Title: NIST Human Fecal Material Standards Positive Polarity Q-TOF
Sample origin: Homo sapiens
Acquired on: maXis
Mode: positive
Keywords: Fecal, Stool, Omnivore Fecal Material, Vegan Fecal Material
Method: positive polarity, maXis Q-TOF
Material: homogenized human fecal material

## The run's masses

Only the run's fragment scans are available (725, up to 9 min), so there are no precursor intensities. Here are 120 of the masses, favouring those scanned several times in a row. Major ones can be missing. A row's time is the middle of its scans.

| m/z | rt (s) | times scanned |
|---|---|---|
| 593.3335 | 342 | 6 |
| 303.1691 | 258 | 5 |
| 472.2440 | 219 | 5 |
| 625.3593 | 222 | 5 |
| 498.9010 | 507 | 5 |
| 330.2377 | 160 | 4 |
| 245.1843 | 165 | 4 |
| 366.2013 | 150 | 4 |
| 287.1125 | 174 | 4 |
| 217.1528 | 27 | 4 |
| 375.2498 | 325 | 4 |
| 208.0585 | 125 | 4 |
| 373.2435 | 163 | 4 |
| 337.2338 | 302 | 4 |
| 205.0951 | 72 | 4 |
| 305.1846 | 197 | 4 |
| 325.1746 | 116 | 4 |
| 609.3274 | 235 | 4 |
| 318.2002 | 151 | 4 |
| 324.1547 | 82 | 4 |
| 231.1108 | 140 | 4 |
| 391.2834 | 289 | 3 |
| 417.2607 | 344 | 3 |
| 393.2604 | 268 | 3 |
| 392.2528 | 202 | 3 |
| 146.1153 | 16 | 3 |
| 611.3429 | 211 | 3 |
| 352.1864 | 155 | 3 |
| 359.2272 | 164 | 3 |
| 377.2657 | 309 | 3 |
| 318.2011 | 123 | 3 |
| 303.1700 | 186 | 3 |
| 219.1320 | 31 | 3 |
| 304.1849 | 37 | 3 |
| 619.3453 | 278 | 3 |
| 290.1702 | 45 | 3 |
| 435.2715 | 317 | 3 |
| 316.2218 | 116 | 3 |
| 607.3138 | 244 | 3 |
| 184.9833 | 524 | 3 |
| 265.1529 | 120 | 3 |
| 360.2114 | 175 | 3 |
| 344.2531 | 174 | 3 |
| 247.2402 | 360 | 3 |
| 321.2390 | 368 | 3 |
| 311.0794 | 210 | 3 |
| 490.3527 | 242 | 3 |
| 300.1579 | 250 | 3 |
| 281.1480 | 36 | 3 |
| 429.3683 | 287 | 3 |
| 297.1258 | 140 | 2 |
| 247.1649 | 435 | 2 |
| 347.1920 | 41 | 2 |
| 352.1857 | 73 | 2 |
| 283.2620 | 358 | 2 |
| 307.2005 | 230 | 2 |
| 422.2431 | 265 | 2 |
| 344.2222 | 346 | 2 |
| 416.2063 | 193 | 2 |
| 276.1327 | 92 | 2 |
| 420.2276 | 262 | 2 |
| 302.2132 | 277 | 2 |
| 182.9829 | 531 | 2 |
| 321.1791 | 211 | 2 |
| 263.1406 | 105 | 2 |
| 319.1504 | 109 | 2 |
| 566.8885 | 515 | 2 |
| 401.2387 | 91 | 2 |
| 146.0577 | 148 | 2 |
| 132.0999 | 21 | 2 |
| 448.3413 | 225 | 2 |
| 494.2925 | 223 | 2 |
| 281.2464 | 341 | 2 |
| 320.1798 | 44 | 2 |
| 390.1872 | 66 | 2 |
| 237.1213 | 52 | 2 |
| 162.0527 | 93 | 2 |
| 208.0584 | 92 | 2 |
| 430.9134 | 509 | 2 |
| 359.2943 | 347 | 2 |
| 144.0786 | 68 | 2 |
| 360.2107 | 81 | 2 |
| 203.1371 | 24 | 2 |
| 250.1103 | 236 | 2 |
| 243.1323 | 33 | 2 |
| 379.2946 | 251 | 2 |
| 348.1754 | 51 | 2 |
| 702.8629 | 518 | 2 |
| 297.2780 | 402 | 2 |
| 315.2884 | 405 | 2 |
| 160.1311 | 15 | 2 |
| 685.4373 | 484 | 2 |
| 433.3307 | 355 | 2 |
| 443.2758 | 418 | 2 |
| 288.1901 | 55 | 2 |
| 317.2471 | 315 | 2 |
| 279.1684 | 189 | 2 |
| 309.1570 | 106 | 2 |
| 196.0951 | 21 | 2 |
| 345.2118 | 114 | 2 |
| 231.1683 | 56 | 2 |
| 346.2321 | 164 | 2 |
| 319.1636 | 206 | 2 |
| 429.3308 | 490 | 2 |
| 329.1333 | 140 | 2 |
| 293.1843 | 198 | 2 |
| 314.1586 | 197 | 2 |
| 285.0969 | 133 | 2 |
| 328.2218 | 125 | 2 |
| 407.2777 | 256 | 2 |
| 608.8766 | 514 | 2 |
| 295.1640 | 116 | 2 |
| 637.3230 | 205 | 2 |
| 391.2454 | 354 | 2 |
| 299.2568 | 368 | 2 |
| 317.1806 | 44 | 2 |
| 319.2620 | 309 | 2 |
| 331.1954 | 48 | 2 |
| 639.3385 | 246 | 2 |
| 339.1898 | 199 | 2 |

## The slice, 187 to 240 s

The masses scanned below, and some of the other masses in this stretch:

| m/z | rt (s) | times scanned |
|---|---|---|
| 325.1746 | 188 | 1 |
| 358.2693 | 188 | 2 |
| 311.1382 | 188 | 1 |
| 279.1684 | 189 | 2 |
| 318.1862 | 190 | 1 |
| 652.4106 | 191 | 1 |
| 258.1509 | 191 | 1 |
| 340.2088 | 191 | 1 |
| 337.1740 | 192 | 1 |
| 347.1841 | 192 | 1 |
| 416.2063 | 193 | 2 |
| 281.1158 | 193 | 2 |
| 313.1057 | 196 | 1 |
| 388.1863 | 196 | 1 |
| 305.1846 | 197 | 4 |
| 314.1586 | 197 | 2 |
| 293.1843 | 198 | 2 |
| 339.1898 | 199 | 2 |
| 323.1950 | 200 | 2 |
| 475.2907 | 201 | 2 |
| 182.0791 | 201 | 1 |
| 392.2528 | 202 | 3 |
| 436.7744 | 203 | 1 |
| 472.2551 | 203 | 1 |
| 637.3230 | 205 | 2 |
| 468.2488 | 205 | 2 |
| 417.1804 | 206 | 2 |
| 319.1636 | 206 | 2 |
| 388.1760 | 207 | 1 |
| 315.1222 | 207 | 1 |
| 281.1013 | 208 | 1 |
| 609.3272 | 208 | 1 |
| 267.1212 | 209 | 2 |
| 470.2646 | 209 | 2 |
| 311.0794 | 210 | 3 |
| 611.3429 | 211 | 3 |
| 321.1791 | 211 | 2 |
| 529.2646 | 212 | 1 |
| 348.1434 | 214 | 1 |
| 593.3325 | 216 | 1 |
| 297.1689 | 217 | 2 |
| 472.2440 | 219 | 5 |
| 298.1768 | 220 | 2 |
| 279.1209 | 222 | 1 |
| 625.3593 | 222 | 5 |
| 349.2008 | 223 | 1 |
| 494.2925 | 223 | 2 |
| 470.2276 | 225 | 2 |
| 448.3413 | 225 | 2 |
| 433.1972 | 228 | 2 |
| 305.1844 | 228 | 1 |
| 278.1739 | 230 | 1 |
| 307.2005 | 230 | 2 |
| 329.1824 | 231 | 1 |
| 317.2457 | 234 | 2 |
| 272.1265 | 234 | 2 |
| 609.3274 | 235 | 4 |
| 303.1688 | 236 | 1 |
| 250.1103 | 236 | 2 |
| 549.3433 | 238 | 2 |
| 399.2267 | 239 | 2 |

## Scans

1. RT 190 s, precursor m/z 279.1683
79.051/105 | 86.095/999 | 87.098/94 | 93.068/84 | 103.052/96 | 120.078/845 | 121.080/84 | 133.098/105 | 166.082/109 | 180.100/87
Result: Composition C15H23N2O3+; not identified further. This scan alone may not settle the call.

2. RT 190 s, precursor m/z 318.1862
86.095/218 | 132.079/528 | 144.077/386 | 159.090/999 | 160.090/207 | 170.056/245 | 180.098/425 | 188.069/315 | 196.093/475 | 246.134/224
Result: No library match. No formula scored well. By mass alone: 86.095 C5H12N+. Commonly read as 86.095 (leucine or isoleucine immonium), though other structures fit.

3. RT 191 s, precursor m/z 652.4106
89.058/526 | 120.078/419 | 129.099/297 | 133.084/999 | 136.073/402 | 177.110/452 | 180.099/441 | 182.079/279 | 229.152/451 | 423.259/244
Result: Best ion formula, uncertain: C28H62NO15+. This scan alone may not settle the call.

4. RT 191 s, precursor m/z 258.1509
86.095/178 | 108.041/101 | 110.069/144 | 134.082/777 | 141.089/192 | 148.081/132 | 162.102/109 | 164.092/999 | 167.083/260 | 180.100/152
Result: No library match. No formula scored well. By mass alone: 86.095 C5H12N+. Commonly read as 86.095 (leucine or isoleucine immonium), though other structures fit.

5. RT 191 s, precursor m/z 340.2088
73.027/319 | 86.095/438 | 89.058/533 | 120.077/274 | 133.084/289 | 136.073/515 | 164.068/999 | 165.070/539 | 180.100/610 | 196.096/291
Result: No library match. No formula scored well. By mass alone: 89.058 C4H9O2+, 86.095 C5H12N+, 73.027 C3H5O2+. Commonly read as 89.058 (polyethylene glycol unit), 86.095 (leucine or isoleucine immonium), though other structures fit.

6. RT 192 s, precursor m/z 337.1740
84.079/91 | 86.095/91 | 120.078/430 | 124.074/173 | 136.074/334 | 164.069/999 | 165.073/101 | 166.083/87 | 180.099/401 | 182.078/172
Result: Best ion formula, uncertain: C17H25N2O5+. This spectrum alone may not be enough to confirm it. (p = 0.56)

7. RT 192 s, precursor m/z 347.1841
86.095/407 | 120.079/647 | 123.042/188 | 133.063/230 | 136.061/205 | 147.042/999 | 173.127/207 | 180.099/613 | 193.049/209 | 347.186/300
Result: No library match. No formula scored well. By mass alone: 86.095 C5H12N+. Commonly read as 86.095 (leucine or isoleucine immonium), though other structures fit.

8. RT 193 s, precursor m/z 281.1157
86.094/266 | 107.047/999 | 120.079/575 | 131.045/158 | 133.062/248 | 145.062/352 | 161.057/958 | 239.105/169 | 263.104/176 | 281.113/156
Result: Composition C18H17O3+; not identified further. This scan alone may not settle the call.

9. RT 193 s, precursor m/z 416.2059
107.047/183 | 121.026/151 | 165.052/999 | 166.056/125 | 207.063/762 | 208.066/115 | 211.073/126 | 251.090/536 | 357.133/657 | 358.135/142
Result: Best ion formula, uncertain: C23H30NO6+. (p = 0.55)

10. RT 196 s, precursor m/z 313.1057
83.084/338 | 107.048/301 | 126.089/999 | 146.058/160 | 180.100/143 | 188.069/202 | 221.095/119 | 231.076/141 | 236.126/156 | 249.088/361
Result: Composition C18H17O5+; not identified further. This scan alone may not settle the call.

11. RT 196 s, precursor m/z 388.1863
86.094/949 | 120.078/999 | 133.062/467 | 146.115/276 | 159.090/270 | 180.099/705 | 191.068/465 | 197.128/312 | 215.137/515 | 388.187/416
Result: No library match. No formula scored well. By mass alone: 159.090 C10H11N2+, 86.094 C5H12N+. Commonly read as 159.090 (tryptophan immonium), 86.094 (leucine or isoleucine immonium), though other structures fit.

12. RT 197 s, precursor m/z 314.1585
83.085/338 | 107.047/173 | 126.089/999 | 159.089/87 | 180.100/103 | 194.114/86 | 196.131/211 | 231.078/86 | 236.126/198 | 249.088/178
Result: Peaks explained: 196.131 C11H18NO2+, 126.089 C7H12NO+, 83.085 C6H11+. Best ion formula, uncertain: C15H24NO6+. (p = 0.69)

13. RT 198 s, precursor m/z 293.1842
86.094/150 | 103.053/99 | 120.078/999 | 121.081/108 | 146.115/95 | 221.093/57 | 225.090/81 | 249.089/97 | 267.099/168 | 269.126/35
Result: Composition C16H25N2O3+; not identified further. This scan alone may not settle the call.

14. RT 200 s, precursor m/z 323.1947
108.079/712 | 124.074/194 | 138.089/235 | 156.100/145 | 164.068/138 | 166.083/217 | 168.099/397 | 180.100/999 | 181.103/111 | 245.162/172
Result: Best ion formula, uncertain: C17H27N2O4+. (p = 0.64)

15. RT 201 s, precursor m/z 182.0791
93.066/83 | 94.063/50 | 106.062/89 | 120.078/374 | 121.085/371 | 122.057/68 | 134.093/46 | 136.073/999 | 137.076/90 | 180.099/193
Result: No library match. No formula scored well. Neutral losses: CH2O2 to 136.073. By mass alone: 121.085 C5H13O3+.

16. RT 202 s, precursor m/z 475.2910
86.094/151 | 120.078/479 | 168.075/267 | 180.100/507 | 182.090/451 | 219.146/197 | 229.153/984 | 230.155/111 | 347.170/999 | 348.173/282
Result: Ion C25H39N4O5+, likely [M+H]+ of C25H38N4O5; structure open. (p = 0.98)

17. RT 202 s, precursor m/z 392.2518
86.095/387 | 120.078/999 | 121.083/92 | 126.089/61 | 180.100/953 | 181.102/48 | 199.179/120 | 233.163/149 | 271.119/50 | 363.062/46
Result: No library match. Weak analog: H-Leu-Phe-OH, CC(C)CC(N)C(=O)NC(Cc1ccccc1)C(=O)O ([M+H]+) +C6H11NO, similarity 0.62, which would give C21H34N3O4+. Formula candidates: C21H34N3O4+ 0.30. By mass alone: 86.095 C5H12N+. Commonly read as 86.095 (leucine or isoleucine immonium), though other structures fit.

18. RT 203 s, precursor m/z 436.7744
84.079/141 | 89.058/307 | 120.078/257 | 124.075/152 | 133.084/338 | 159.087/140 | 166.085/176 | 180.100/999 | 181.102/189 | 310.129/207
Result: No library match. No formula scored well. By mass alone: 124.075 C7H10NO+, 89.058 C4H9O2+, 84.079 C5H10N+. Commonly read as 89.058 (polyethylene glycol unit), though other structures fit.

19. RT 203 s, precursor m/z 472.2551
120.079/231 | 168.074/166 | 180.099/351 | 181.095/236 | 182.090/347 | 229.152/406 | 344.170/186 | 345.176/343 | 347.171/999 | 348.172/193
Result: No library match. No formula scored well.

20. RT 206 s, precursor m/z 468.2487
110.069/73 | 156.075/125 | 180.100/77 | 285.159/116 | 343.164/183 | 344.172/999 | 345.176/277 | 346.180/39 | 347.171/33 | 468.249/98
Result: Best ion formula, uncertain: C26H34N3O5+. This spectrum alone may not be enough to confirm it. (p = 0.59)

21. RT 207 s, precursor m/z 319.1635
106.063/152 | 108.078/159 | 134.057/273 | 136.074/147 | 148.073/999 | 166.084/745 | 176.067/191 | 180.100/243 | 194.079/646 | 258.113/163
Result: Peaks explained: 194.079 C10H12NO3+, 166.084 C9H12NO2+, 148.073 C9H10NO+. Ion C17H23N2O4+, likely [M+H]+ of C17H22N2O4; structure open. (p = 0.83)

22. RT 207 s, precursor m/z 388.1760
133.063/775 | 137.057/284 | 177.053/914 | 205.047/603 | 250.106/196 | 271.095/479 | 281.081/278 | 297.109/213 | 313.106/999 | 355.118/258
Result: Composition C21H26NO6+; not identified further. (p = 0.96)

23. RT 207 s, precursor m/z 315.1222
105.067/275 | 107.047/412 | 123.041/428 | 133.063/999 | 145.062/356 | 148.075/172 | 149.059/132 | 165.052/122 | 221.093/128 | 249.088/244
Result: Fragments: 249.088 C17H13O2+, 145.062 C10H9O+, 133.063 C9H9O+, 107.047 C7H7O+. Ion C18H19O5+, likely [M+H]+ of C18H18O5; structure open. (p = 0.89).
Candidates for C18H18O5 [M+H]+, with the chance of each: 5-Hydroxyenterolactone, O=C1OCC(Cc2cccc(O)c2)C1Cc1cc(O)cc(O)c1: 21% | 4'-Hydroxyenterolactone, O=C1OCC(Cc2ccc(O)c(O)c2)C1Cc1cccc(O)c1: 10% | 4-Hydroxyenterolactone, O=C1OCC(Cc2cccc(O)c2)C1Cc1ccc(O)c(O)c1: 8% | 2-Hydroxyenterolactone, O=C1OCC(Cc2cccc(O)c2)C1Cc1cccc(O)c1O: 4% | 6-Hydroxyenterolactone, O=C1OCC(Cc2cccc(O)c2)C1Cc1cc(O)ccc1O: 4% | not listed: 53%

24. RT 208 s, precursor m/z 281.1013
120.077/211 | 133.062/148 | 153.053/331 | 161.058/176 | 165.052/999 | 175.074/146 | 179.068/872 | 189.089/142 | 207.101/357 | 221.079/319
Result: Composition C14H17O6+; not identified further. (p = 0.93)

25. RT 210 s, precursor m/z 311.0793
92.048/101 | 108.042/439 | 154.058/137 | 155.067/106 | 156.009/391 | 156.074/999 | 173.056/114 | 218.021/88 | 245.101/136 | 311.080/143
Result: Likely Sulfadimethoxine, COc1cc(NS(=O)(=O)c2ccc(N)cc2)nc(OC)n1 (C12H14N4O4S, [M+H]+). (p = 0.79). Class: Benzene and substituted derivatives.
Candidates for C12H14N4O4S [M+H]+, with the chance of each: Sulfadimethoxine, COc1cc(NS(=O)(=O)c2ccc(N)cc2)nc(OC)n1: 79% | sulphamoprine, COc1cc(OC)nc(NS(=O)(=O)c2ccc(N)cc2)n1: 9% | Sulfadoxine, COc1ncnc(NS(=O)(=O)c2ccc(N)cc2)c1OC: 5% | not listed: 7%

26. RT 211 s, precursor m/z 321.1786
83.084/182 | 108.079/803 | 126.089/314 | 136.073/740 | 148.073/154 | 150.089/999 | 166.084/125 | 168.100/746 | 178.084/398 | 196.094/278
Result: Ion C17H25N2O4+, likely [M+H]+ of C17H24N2O4; structure open. This scan alone may not settle the call. (p = 0.78)

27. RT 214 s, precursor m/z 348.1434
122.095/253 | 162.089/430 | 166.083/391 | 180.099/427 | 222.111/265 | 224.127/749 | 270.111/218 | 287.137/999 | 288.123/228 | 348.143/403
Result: Best ion formula, uncertain: C18H22NO6+. (p = 0.53)

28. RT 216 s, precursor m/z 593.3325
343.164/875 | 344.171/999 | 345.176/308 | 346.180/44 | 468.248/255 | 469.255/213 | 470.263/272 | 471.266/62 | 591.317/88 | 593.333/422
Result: Ion C33H45N4O6+, likely [M+H]+ of C33H44N4O6; structure open. (p = 0.88). Class: Tetrapyrroles and derivatives.
Candidates for C33H44N4O6 [M+H]+, with the chance of each: CCC1=C(C)C(=O)NC1CC1=NC(=Cc2[nH]c(CC3NC(=O)C(CC)C3C)c(C)c2CCC(=O)O)C(CCC(=O)O)=C1C (in silico): 12% | CCC=C(C)C(Cc1[nH]c(C=C2N=C(CC3NC(=O)C(C)=C3CC)C(C)=C2CCC(=O)O)c(CCC(=O)O)c1C)NC=O: 4% | not listed: 84%

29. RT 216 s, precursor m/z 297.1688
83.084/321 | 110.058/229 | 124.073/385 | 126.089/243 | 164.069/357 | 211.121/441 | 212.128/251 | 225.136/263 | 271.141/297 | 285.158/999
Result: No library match. No formula scored well. By mass alone: 83.084 C6H11+.

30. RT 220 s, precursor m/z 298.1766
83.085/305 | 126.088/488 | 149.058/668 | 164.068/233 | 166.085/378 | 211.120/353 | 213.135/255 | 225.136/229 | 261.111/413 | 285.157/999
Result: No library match. No formula scored well. By mass alone: 83.085 C6H11+.

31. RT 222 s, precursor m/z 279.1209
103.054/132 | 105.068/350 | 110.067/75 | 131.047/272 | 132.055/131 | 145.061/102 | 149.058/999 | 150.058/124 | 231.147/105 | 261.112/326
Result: Peaks explained: 149.058 C9H9O2+, 131.047 C9H7O+, 105.068 C8H9+, 103.054 C8H7+. Ion C15H19O5+, likely [M+H]+ of C15H18O5; structure open. (p = 0.83).
Candidates for C15H18O5 [M+H]+, with the chance of each: CC(CC(=O)CC(C)c1ccc(C(=O)O)cc1)C(=O)O (in silico): 15% | not listed: 85%

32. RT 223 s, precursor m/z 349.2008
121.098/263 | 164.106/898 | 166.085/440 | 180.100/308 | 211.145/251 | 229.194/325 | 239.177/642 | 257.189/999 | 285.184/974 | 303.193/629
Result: Ion C20H29O5+, likely [M+H]+ of C20H28O5; structure open. (p = 0.89).
Candidates for C20H28O5 [M+H]+, with the chance of each: Gibberellin A53, C=C1CC23CC1(O)CCC2C1(C)CCCC(C)(C(=O)O)C1C3C(=O)O: 10% | C=C1CC23CC1CCC2C1(CO)CCCC(C)(C(=O)O)C1C3C(=O)O: 4% | Gibberellin A14, C=C1CC23CC1CCC2C1(C)CCC(O)C(C)(C(=O)O)C1C3C(=O)O: 3% | not listed: 83%

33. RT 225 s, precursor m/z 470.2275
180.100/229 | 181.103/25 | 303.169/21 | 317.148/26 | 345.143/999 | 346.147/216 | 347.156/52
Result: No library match. Formula candidates: C25H32N3O6+ 0.10.

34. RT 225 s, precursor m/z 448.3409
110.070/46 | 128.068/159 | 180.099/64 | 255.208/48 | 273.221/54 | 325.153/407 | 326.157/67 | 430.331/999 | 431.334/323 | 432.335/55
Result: Composition C27H46NO4+; not identified further. This scan alone may not settle the call.

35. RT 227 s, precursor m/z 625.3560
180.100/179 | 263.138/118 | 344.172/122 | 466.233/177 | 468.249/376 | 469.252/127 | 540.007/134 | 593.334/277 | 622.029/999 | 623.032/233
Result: Ion C34H49N4O7+, likely [M+H]+ of C34H48N4O7; structure open.

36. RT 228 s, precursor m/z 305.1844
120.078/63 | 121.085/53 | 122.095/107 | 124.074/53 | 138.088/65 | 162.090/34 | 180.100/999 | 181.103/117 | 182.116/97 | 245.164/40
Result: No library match. Formula candidates: C17H25N2O3+ 0.49. By mass alone: 122.095 C8H12N+, 121.085 C5H13O3+.

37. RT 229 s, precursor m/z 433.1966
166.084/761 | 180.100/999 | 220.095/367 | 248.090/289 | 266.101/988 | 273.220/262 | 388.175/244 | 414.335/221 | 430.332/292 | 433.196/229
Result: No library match. No formula scored well. Neutral losses: CH3NO to 388.175.

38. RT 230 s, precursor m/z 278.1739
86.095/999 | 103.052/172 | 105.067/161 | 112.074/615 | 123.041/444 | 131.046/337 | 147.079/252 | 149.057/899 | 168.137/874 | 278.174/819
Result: Likely O=C(CCCCc1ccc(O)c(O)c1)N1CCCCC1 (C16H23NO3, [M+H]+). (p = 0.75). Class: Piperidines.
Candidates for C16H23NO3 [M+H]+, with the chance of each: O=C(CCCCc1ccc(O)c(O)c1)N1CCCCC1: 75% | not listed: 25%

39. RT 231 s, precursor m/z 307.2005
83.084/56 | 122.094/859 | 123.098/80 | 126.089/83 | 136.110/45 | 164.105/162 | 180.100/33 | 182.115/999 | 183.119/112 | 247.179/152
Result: Peaks explained: 182.115 C10H16NO2+, 122.094 C8H12N+. Best ion formula, uncertain: C17H27N2O3+. (p = 0.51)

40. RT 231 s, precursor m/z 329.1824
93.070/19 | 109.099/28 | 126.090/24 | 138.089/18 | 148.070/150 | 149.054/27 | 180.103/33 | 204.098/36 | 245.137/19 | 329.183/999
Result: Best ion formula, uncertain: C17H26N2NaO3+. This scan alone may not settle the call.

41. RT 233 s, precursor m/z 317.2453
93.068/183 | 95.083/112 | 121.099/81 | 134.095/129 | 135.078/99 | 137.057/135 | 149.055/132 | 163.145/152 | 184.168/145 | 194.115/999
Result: Composition C21H33O2+; not identified further. This scan alone may not settle the call. Much of the strong signal is not assigned to this ion.

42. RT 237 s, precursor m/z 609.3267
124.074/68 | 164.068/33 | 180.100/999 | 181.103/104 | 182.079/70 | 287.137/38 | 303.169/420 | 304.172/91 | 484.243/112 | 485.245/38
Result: Assigned ions: 303.169 C17H23N2O3+, 180.100 C10H14NO2+. Ion C33H45N4O7+, likely [M+H]+ of C33H44N4O7; structure open. (p = 0.87) Class: Tetrapyrroles and derivatives.

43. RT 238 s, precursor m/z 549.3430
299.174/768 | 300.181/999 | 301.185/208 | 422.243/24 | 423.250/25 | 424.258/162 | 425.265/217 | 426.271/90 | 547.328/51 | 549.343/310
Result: Ion C32H45N4O4+, likely [M+H]+ of C32H44N4O4; structure open. This scan alone may not settle the call. (p = 0.76)

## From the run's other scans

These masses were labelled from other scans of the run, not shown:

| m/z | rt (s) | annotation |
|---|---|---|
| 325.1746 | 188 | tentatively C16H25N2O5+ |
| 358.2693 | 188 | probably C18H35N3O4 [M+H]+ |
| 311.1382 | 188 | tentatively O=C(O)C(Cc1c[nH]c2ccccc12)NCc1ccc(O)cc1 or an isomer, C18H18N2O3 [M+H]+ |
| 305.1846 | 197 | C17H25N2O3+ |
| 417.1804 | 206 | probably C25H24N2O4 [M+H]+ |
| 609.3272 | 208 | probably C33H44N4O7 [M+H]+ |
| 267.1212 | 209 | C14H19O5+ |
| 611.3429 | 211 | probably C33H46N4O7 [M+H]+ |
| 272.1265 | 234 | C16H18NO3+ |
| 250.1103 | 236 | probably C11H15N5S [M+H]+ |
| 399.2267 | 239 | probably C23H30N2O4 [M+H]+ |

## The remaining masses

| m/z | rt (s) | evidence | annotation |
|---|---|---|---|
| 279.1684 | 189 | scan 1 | probably C15H23N2O3+ |
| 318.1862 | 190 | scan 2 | not assigned |
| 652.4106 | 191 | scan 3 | tentatively C28H62NO15+ |
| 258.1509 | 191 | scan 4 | not assigned |
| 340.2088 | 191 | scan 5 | not assigned |
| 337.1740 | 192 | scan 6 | tentatively C17H25N2O5+ |
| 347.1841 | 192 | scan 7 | not assigned |
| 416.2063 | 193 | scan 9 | tentatively C23H30NO6+ |
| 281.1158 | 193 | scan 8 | probably C18H17O3+ |
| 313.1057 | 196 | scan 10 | probably C18H17O5+ |
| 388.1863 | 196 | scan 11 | not assigned |
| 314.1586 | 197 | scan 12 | tentatively C15H24NO6+ |
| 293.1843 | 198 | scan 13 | probably C16H25N2O3+ |
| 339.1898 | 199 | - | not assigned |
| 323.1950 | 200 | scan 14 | tentatively C17H27N2O4+ |
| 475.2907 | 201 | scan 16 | probably C25H38N4O5 [M+H]+ |
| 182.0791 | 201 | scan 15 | not assigned |
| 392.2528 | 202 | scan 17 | not assigned |
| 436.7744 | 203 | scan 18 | not assigned |
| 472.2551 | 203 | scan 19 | not assigned |
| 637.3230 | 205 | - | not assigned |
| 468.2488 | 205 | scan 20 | tentatively C26H34N3O5+ |
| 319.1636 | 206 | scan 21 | probably C17H22N2O4 [M+H]+ |
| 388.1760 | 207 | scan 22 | C21H26NO6+ |
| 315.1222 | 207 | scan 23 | probably C18H18O5 [M+H]+ |
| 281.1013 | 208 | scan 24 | C14H17O6+ |
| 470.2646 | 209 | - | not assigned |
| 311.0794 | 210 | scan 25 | likely Sulfadimethoxine, C12H14N4O4S [M+H]+, often an added standard |
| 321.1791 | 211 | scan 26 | probably C17H24N2O4 [M+H]+ |
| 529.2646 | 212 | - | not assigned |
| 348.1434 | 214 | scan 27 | tentatively C18H22NO6+ |
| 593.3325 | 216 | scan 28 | probably C33H44N4O6 [M+H]+ |
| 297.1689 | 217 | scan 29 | not assigned |
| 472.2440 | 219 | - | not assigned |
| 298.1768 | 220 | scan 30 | not assigned |
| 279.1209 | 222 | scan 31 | probably C15H18O5 [M+H]+ |
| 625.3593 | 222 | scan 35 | probably C34H48N4O7 [M+H]+ |
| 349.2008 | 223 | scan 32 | probably C20H28O5 [M+H]+ |
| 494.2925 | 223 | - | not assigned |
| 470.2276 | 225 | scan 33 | not assigned |
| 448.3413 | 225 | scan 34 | probably C27H46NO4+ |
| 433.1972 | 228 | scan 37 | not assigned |
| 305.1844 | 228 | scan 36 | not assigned |
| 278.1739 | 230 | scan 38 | likely O=C(CCCCc1ccc(O)c(O)c1)N1CCCCC1, C16H23NO3 [M+H]+ |
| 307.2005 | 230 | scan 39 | tentatively C17H27N2O3+ |
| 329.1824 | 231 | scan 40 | tentatively C17H26N2NaO3+ |
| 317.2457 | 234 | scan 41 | probably C21H33O2+ (the spectrum may be mixed) |
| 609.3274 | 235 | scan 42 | probably C33H44N4O7 [M+H]+ |
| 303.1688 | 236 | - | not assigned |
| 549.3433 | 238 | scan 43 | probably C32H44N4O4 [M+H]+ |